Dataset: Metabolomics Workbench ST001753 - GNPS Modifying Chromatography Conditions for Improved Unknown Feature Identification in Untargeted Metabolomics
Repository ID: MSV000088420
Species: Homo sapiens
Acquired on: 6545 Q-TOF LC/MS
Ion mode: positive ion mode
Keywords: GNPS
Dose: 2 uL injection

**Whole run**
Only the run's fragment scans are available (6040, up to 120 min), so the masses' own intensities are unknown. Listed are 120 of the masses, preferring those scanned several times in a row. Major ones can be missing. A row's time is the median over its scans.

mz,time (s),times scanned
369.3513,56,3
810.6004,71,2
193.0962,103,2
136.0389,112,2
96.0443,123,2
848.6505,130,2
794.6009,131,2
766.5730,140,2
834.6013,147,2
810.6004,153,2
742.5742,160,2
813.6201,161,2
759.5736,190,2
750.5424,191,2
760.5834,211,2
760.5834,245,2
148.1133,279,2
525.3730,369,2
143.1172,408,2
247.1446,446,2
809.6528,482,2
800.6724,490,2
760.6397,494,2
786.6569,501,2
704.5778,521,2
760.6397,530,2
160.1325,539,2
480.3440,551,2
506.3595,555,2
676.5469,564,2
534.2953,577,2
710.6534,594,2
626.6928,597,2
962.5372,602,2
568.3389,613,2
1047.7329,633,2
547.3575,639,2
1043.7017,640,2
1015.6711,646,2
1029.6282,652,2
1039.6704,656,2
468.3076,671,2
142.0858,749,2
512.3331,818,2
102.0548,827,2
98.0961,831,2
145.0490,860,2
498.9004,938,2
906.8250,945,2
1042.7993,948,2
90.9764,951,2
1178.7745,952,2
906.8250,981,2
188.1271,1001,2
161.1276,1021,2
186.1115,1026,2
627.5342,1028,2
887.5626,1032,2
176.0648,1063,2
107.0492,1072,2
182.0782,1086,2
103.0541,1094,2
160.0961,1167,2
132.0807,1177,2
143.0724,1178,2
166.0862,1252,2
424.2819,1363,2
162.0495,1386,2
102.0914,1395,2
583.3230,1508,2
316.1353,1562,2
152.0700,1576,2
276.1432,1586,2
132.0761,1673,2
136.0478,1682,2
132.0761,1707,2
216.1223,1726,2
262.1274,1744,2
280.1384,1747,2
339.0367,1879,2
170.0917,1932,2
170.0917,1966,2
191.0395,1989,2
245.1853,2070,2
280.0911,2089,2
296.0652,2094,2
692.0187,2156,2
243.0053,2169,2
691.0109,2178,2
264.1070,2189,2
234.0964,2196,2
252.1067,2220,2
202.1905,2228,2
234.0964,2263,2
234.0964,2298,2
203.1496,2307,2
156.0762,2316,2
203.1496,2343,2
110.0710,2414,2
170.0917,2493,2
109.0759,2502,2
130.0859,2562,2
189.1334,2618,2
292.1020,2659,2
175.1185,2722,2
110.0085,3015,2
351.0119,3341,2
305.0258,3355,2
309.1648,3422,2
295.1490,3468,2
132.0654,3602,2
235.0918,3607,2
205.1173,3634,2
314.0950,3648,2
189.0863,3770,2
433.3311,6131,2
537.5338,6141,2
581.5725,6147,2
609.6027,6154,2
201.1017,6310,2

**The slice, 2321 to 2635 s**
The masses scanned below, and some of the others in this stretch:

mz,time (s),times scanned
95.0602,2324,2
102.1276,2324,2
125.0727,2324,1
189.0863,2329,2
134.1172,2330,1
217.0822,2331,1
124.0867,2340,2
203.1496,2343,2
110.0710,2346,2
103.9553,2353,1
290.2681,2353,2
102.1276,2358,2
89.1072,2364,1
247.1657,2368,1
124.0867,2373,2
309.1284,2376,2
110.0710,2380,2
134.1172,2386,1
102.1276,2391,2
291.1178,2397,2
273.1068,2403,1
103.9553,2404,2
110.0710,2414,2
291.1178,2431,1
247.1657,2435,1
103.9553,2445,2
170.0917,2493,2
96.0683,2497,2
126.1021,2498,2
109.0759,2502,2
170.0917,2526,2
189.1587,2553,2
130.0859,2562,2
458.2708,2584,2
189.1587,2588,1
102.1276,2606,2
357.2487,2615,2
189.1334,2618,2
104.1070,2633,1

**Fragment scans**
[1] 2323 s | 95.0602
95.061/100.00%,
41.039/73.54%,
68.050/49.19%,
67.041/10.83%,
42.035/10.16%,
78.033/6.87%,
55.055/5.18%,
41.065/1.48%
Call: Likely formula C5H6N2 ([M+H]+, ion C5H7N2+). Confidence 0.99.
Fragment ions:
41.039: C3H5+ (C2H2N2 lost)
68.050: C4H6N+ (HCN lost)
78.033: C5H4N+ (NH3 lost)
95.061: precursor

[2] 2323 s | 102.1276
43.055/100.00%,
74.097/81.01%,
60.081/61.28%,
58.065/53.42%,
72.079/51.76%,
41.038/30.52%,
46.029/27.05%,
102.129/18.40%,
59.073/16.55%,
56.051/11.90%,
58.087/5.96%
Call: Ion formula C6H16N+; adduct and structure open. Confidence 0.99. Class: Organonitrogen compounds.
Fragment ions:
41.038: C3H5+
43.055: C3H7+ (C3H9N lost)
58.065: C3H8N+ (C3H8 lost)
60.081: C3H10N+ (C3H6 lost)
74.097: C4H12N+ (C2H4 lost)
102.129: precursor

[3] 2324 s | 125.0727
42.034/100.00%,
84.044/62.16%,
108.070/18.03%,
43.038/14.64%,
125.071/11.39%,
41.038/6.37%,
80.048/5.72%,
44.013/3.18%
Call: Ion formula C6H9N2O+; adduct and structure open. Confidence 0.91.
Fragment ions:
41.038: C3H5+ (C3H4N2O lost)
42.034: C2H4N+ (C4H5NO lost)
80.048: C5H6N+ (CH3NO lost)
84.044: C4H6NO+ (C2H3N lost)
125.071: precursor

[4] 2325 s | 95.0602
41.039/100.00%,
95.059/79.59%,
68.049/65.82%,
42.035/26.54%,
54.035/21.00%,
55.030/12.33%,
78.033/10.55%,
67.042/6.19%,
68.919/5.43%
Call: Likely formula C5H6N2 ([M+H]+, ion C5H7N2+). Confidence 0.98.
Fragment ions:
41.039: C3H5+ (C2H2N2 lost)
42.035: C2H4N+ (C3H3N lost)
55.030: C2H3N2+ (C3H4 lost)
68.049: C4H6N+ (HCN lost)
78.033: C5H4N+ (NH3 lost)
95.059: precursor

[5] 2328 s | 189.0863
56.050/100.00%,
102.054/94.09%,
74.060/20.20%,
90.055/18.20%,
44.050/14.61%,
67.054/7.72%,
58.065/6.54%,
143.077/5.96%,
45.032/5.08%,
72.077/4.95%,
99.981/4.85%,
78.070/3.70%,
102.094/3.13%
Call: Likely formula C7H12N2O4 ([M+H]+, ion C7H13N2O4+). Confidence 0.81. Class: Carboxylic acids and derivatives.
Structure candidates for C7H12N2O4 [M+H]+, most likely first:
2-[3-(carboxymethyl)imidazolidin-1-yl]acetic acid, O=C(O)CN1CCN(CC(=O)O)C1 14%
none of these 86%
Fragment ions:
44.050: C2H6N+ (C5H7NO4 lost)
45.032: C2H5O+ (C5H8N2O3 lost)
56.050: C3H6N+ (C4H7NO4 lost)
58.065: C3H8N+ (C4H5NO4 lost)
67.054: C5H7+ (C2H6N2O4 lost)
74.060: C3H8NO+ (C4H5NO3 lost)
90.055: C3H8NO2+ (C4H5NO2 lost)
102.054: C4H8NO2+ (C3H5NO2 lost)

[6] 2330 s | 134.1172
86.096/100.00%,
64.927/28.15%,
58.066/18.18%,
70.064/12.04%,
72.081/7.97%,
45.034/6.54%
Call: Likely formula C6H15NO2 ([M+H]+, ion C6H16NO2+). Confidence 0.91.
Fragment ions:
45.034: C2H5O+ (C4H11NO lost)
58.066: C3H8N+ (C3H8O2 lost)
70.064: C4H8N+
72.081: C4H10N+ (C2H6O2 lost)
86.096: C5H12N+ (CH4O2 lost)

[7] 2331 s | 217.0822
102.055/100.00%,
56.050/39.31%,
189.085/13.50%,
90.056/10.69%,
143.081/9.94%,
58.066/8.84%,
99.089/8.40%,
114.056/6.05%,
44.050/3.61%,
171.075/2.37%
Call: Likely formula C8H12N2O5 ([M+H]+, ion C8H13N2O5+). Confidence 0.96. Class: Carboxylic acids and derivatives.
Structure candidates, most likely first:
2-[4-(carboxymethyl)-3-oxopiperazin-1-yl]acetic acid, O=C(O)CN1CCN(CC(=O)O)C(=O)C1 as [M+H]+ 39%
Ethylenediaminetriacetic acid, O=C(O)CNCCN(CC(=O)O)CC(=O)O as [M+H-H2O]+ 10%
none of these 51%
Fragment ions:
56.050: C3H6N+ (C5H7NO5 lost)
102.055: C4H8NO2+ (C4H5NO3 lost)
143.081: C6H11N2O2+ (C2H2O3 lost)

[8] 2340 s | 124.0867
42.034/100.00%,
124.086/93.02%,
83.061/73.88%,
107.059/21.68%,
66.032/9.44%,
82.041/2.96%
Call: Ion formula C6H10N3+; adduct and structure open. Confidence 1.00.
Fragment ions:
42.034: C2H4N+ (C4H6N2 lost)
83.061: C4H7N2+ (C2H3N lost)
107.059: C6H7N2+ (NH3 lost)
124.086: precursor

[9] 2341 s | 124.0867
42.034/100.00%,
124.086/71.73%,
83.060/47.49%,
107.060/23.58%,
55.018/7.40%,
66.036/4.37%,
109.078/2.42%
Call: Ion formula C6H10N3+; adduct and structure open. Confidence 1.00.
Fragment ions:
42.034: C2H4N+ (C4H6N2 lost)
83.060: C4H7N2+ (C2H3N lost)
107.060: C6H7N2+ (NH3 lost)
124.086: precursor

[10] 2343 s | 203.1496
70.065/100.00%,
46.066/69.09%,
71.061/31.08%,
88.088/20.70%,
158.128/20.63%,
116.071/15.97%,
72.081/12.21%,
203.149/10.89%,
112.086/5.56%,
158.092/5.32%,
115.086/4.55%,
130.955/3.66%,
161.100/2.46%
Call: Likely formula C8H18N4O2 ([M+H]+, ion C8H19N4O2+). Confidence 0.99. Class: Carboxylic acids and derivatives.
Fragment ions:
46.066: C2H8N+ (C6H11N3O2 lost)
70.065: C4H8N+ (C4H11N3O2 lost)
71.061: C3H7N2+ (C5H12N2O2 lost)
72.081: C4H10N+ (C4H9N3O2 lost)
88.088: C3H10N3+ (C5H9NO2 lost)
112.086: C5H10N3+ (C3H9NO2 lost)
115.086: C5H11N2O+ (C3H8N2O lost)
116.071: C5H10NO2+ (C3H9N3 lost)
158.092: C6H12N3O2+ (C2H7N lost)
158.128: C7H16N3O+ (CH3NO lost)
203.149: precursor

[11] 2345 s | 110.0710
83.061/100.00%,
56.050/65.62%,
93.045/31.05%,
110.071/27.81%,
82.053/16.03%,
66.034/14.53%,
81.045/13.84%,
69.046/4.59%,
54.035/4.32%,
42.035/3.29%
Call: Ion formula C5H8N3+; adduct and structure open. Possibly formed in the source. Confidence 1.00.
Fragment ions:
54.035: C3H4N+ (C2H4N2 lost)
56.050: C3H6N+ (C2H2N2 lost)
66.034: C4H4N+ (CH4N2 lost)
81.045: C4H5N2+ (CH3N lost)
83.061: C4H7N2+ (HCN lost)
93.045: C5H5N2+ (NH3 lost)
110.071: precursor

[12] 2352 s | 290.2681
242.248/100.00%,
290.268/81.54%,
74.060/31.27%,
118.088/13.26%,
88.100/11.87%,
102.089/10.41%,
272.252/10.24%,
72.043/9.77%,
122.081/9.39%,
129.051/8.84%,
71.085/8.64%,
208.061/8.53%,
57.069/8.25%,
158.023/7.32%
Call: Ion formula C16H36NO3+; adduct and structure open. Confidence 0.93.
Fragment ions:
57.069: C4H9+
71.085: C5H11+
74.060: C3H8NO+
122.081: C4H12NO3+ (C12H24 lost)
242.248: C15H32NO+ (CH4O2 lost)
290.268: precursor

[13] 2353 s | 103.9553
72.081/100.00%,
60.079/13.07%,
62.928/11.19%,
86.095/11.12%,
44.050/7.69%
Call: Unknown.

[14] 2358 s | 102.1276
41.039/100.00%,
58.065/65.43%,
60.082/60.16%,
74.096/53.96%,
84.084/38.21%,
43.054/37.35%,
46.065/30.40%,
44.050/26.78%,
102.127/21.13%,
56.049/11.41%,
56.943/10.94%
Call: Ion formula C6H16N+; adduct and structure open. Confidence 0.99. Class: Organonitrogen compounds.
Fragment ions:
41.039: C3H5+
43.054: C3H7+ (C3H9N lost)
44.050: C2H6N+ (C4H10 lost)
46.065: C2H8N+ (C4H8 lost)
58.065: C3H8N+ (C3H8 lost)
60.082: C3H10N+ (C3H6 lost)
74.096: C4H12N+ (C2H4 lost)
102.127: precursor

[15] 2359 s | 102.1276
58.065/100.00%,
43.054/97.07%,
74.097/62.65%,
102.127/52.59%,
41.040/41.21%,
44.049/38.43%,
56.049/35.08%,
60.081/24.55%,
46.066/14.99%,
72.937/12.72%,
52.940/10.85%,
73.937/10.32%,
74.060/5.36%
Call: Ion formula C6H16N+; adduct and structure open. Confidence 0.99. Class: Organonitrogen compounds.
Fragment ions:
43.054: C3H7+ (C3H9N lost)
44.049: C2H6N+ (C4H10 lost)
46.066: C2H8N+ (C4H8 lost)
58.065: C3H8N+ (C3H8 lost)
60.081: C3H10N+ (C3H6 lost)
74.097: C4H12N+ (C2H4 lost)
102.127: precursor

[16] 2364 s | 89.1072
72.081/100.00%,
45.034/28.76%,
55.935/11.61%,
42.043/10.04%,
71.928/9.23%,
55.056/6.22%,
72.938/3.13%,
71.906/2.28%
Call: Tentatively Putrescine, NCCCCN (C4H12N2, [M+H]+). Confidence 0.52. Class: Organonitrogen compounds.
Structure candidates for C4H12N2 [M+H]+, most likely first:
Putrescine, NCCCCN 52%
none of these 48%
Fragment ions:
72.081: C4H10N+ (NH3 lost)

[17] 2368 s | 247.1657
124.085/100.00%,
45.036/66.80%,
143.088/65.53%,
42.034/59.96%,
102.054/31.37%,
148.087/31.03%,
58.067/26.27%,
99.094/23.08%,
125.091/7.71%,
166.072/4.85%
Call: Ion formula probably C12H19N6+. This ion alone may not settle the call. Much of the strong signal is not assigned to this ion.

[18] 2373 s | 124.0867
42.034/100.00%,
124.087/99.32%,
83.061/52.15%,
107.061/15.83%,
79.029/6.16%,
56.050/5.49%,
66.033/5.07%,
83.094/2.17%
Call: Ion formula C6H10N3+; adduct and structure open. Confidence 1.00.
Fragment ions:
42.034: C2H4N+ (C4H6N2 lost)
66.033: C4H4N+ (C2H6N2 lost)
79.029: C4H3N2+ (C2H7N lost)
83.061: C4H7N2+ (C2H3N lost)
107.061: C6H7N2+ (NH3 lost)
124.087: precursor

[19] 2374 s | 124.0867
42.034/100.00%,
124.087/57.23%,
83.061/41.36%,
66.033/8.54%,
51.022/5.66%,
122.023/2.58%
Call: Ion formula C6H10N3+; adduct and structure open. Confidence 0.98.
Fragment ions:
42.034: C2H4N+ (C4H6N2 lost)
51.022: C4H3+ (C2H7N3 lost)
66.033: C4H4N+ (C2H6N2 lost)
83.061: C4H7N2+ (C2H3N lost)
124.087: precursor

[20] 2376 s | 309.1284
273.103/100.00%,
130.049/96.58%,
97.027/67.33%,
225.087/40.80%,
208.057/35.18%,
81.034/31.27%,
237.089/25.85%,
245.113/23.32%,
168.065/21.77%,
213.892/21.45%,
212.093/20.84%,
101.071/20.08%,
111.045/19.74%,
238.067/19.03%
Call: Ion formula probably C11H21N2O8+. This scan alone may not settle the call. Confidence 0.84.
Fragment ions:
81.034: C5H5O+
101.071: C4H9N2O+
111.045: C6H7O2+ (C5H14N2O6 lost)
130.049: C5H8NO3+ (C6H13NO5 lost)
168.065: C8H10NO3+
212.093: C10H14NO4+
225.087: C10H13N2O4+
245.113: C10H17N2O5+ (CH2O2 + H2O lost)

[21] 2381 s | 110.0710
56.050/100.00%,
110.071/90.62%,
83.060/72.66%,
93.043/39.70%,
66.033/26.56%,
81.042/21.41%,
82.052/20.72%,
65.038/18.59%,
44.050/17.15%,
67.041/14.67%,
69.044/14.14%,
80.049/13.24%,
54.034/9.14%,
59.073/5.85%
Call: Likely formula C5H7N3 ([M+H]+, ion C5H8N3+). Confidence 0.83.
Structure candidates for C5H7N3 [M+H]+, most likely first:
2-(1H-imidazol-5-yl)ethenamine, NC=Cc1cnc[nH]1 6%
3,4-diaminopyridine, N=c1cc[nH]cc1N 4%
none of these 90%
Fragment ions:
44.050: C2H6N+ (C3H2N2 lost)
54.034: C3H4N+ (C2H4N2 lost)
56.050: C3H6N+ (C2H2N2 lost)
66.033: C4H4N+ (CH4N2 lost)
69.044: C3H5N2+ (C2H3N lost)
83.060: C4H7N2+ (HCN lost)
110.071: precursor

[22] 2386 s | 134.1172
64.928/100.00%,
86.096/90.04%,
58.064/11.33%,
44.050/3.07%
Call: Ion formula probably C6H16NO2+. This spectrum alone may not be enough to confirm it.

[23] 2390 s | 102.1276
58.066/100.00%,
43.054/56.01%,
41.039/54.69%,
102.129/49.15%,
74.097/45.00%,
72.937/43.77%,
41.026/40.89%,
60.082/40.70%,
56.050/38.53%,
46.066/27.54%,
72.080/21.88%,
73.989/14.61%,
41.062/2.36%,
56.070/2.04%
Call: Ion formula C6H16N+; adduct and structure open. Confidence 0.99. Class: Organonitrogen compounds.
Fragment ions:
41.039: C3H5+
43.054: C3H7+ (C3H9N lost)
46.066: C2H8N+ (C4H8 lost)
58.066: C3H8N+ (C3H8 lost)
60.082: C3H10N+ (C3H6 lost)
72.080: C4H10N+ (C2H6 lost)
74.097: C4H12N+ (C2H4 lost)
102.129: precursor

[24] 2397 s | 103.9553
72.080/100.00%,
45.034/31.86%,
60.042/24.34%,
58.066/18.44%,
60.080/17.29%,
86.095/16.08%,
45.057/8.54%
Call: Unassigned.

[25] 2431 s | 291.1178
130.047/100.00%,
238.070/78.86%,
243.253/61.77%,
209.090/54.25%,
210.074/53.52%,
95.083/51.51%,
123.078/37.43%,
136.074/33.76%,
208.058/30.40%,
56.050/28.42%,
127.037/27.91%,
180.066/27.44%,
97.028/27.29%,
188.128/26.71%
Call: Ion formula probably C11H19N2O7+.

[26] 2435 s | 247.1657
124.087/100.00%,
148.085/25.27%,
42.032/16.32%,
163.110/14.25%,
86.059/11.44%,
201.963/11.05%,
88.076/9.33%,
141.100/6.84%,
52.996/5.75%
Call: Ion formula probably C12H19N6+. This ion alone may not settle the call. Confidence 0.77.
Fragment ions:
124.087: C6H10N3+ (C6H9N3 lost)
163.110: C9H13N3+•

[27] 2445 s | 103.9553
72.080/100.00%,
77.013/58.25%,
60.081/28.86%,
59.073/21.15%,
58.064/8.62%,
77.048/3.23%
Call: Not annotated.

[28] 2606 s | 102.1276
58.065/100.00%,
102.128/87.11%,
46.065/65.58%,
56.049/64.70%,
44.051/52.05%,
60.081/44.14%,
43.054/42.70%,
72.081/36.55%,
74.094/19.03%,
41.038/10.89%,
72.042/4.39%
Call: Likely formula C6H15N ([M+H]+, ion C6H16N+). Confidence 0.92. Class: Organonitrogen compounds.
Structure candidates for C6H15N [M+H]+, most likely first:
hexylamine, CCCCCCN 15%
Dipropylamine, CCCNCCC 4%
none of these 81%
Fragment ions:
41.038: C3H5+
43.054: C3H7+ (C3H9N lost)
46.065: C2H8N+ (C4H8 lost)
58.065: C3H8N+ (C3H8 lost)
60.081: C3H10N+ (C3H6 lost)
72.081: C4H10N+ (C2H6 lost)
102.128: precursor

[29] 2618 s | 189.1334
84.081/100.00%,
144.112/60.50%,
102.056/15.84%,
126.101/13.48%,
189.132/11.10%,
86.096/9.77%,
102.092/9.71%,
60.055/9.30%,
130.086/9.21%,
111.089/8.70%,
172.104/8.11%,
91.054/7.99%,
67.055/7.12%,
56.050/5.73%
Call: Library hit: Homoarginine; C7H16N4O2; [M+H]+; N=C(N)NCCCCC(N)C(=O)O. (Carboxylic acids and derivatives).
Fragment ions:
56.050: C3H6N+ (C4H11N3O2 lost)
67.055: C5H7+ (C2H10N4O2 lost)
84.081: C5H10N+ (C2H7N3O2 lost)
86.096: C5H12N+ (C2H5N3O2 lost)
130.086: C6H12NO2+ from *CCCCC(N)C(=O)O
144.112: C6H14N3O+ (CH3NO lost)

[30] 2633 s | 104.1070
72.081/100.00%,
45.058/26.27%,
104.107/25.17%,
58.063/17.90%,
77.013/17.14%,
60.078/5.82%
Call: Ion formula C5H14NO+; adduct and structure open. Confidence 0.96.
Fragment ions:
72.081: C4H10N+ (CH4O lost)
104.107: precursor

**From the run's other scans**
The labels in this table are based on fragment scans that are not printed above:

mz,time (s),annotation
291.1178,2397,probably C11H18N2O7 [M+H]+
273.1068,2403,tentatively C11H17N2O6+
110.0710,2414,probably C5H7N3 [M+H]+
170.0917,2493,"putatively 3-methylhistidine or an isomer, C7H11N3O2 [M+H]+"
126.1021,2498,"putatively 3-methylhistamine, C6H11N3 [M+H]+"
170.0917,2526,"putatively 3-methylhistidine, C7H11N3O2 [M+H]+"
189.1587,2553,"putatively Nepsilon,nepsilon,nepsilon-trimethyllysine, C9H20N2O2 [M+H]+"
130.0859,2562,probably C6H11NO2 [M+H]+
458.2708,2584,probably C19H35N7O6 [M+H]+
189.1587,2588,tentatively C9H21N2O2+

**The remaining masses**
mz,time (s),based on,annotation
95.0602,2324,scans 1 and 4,probably C5H6N2 [M+H]+
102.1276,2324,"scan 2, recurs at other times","C6H16N+ (perhaps background, or a peak's tail)"
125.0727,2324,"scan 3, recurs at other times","C6H9N2O+ (perhaps background, or a peak's tail)"
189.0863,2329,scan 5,probably C7H12N2O4 [M+H]+
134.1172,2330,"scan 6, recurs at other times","probably C6H15NO2 [M+H]+ (perhaps background, or a peak's tail)"
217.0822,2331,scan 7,probably C8H12N2O5 [M+H]+
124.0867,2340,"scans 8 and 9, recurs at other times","C6H10N3+ (perhaps background, or a peak's tail)"
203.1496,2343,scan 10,probably C8H18N4O2 [M+H]+
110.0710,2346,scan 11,C5H8N3+
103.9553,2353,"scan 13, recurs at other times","not assigned (perhaps background, or a peak's tail)"
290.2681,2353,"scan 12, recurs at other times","C16H36NO3+ (perhaps background, or a peak's tail)"
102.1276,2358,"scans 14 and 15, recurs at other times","C6H16N+ (perhaps background, or a peak's tail)"
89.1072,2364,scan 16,"tentatively Putrescine, C4H12N2 [M+H]+"
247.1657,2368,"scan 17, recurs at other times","tentatively C12H19N6+ (the spectrum may be mixed) (perhaps background, or a peak's tail)"
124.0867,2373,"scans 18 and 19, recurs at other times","C6H10N3+ (perhaps background, or a peak's tail)"
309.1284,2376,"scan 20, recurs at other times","tentatively C11H21N2O8+ (perhaps background, or a peak's tail)"
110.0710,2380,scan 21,probably C5H7N3 [M+H]+
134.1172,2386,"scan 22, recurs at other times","tentatively C6H16NO2+ (perhaps background, or a peak's tail)"
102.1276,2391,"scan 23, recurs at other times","C6H16N+ (perhaps background, or a peak's tail)"
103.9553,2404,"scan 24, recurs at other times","not assigned (perhaps background, or a peak's tail)"
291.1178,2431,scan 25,tentatively C11H19N2O7+
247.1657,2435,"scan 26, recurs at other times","tentatively C12H19N6+ (perhaps background, or a peak's tail)"
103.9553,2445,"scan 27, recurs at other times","not assigned (perhaps background, or a peak's tail)"
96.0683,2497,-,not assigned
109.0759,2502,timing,probably [M+H-NH3]+ of the molecule that gives 126.1021 (putatively 3-methylhistamine)
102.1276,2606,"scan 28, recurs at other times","probably C6H15N [M+H]+ (perhaps background, or a peak's tail)"
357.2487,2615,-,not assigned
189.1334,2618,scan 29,"putatively Homoarginine, C7H16N4O2 [M+H]+"
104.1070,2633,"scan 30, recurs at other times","C5H14NO+ (perhaps background, or a peak's tail)"

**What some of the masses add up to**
- At 2498 s, 2 masses probably come from one molecule, putatively 3-methylhistamine (C6H11N3): 126.1021 [M+H]+ and 109.0759 [M+H-NH3]+.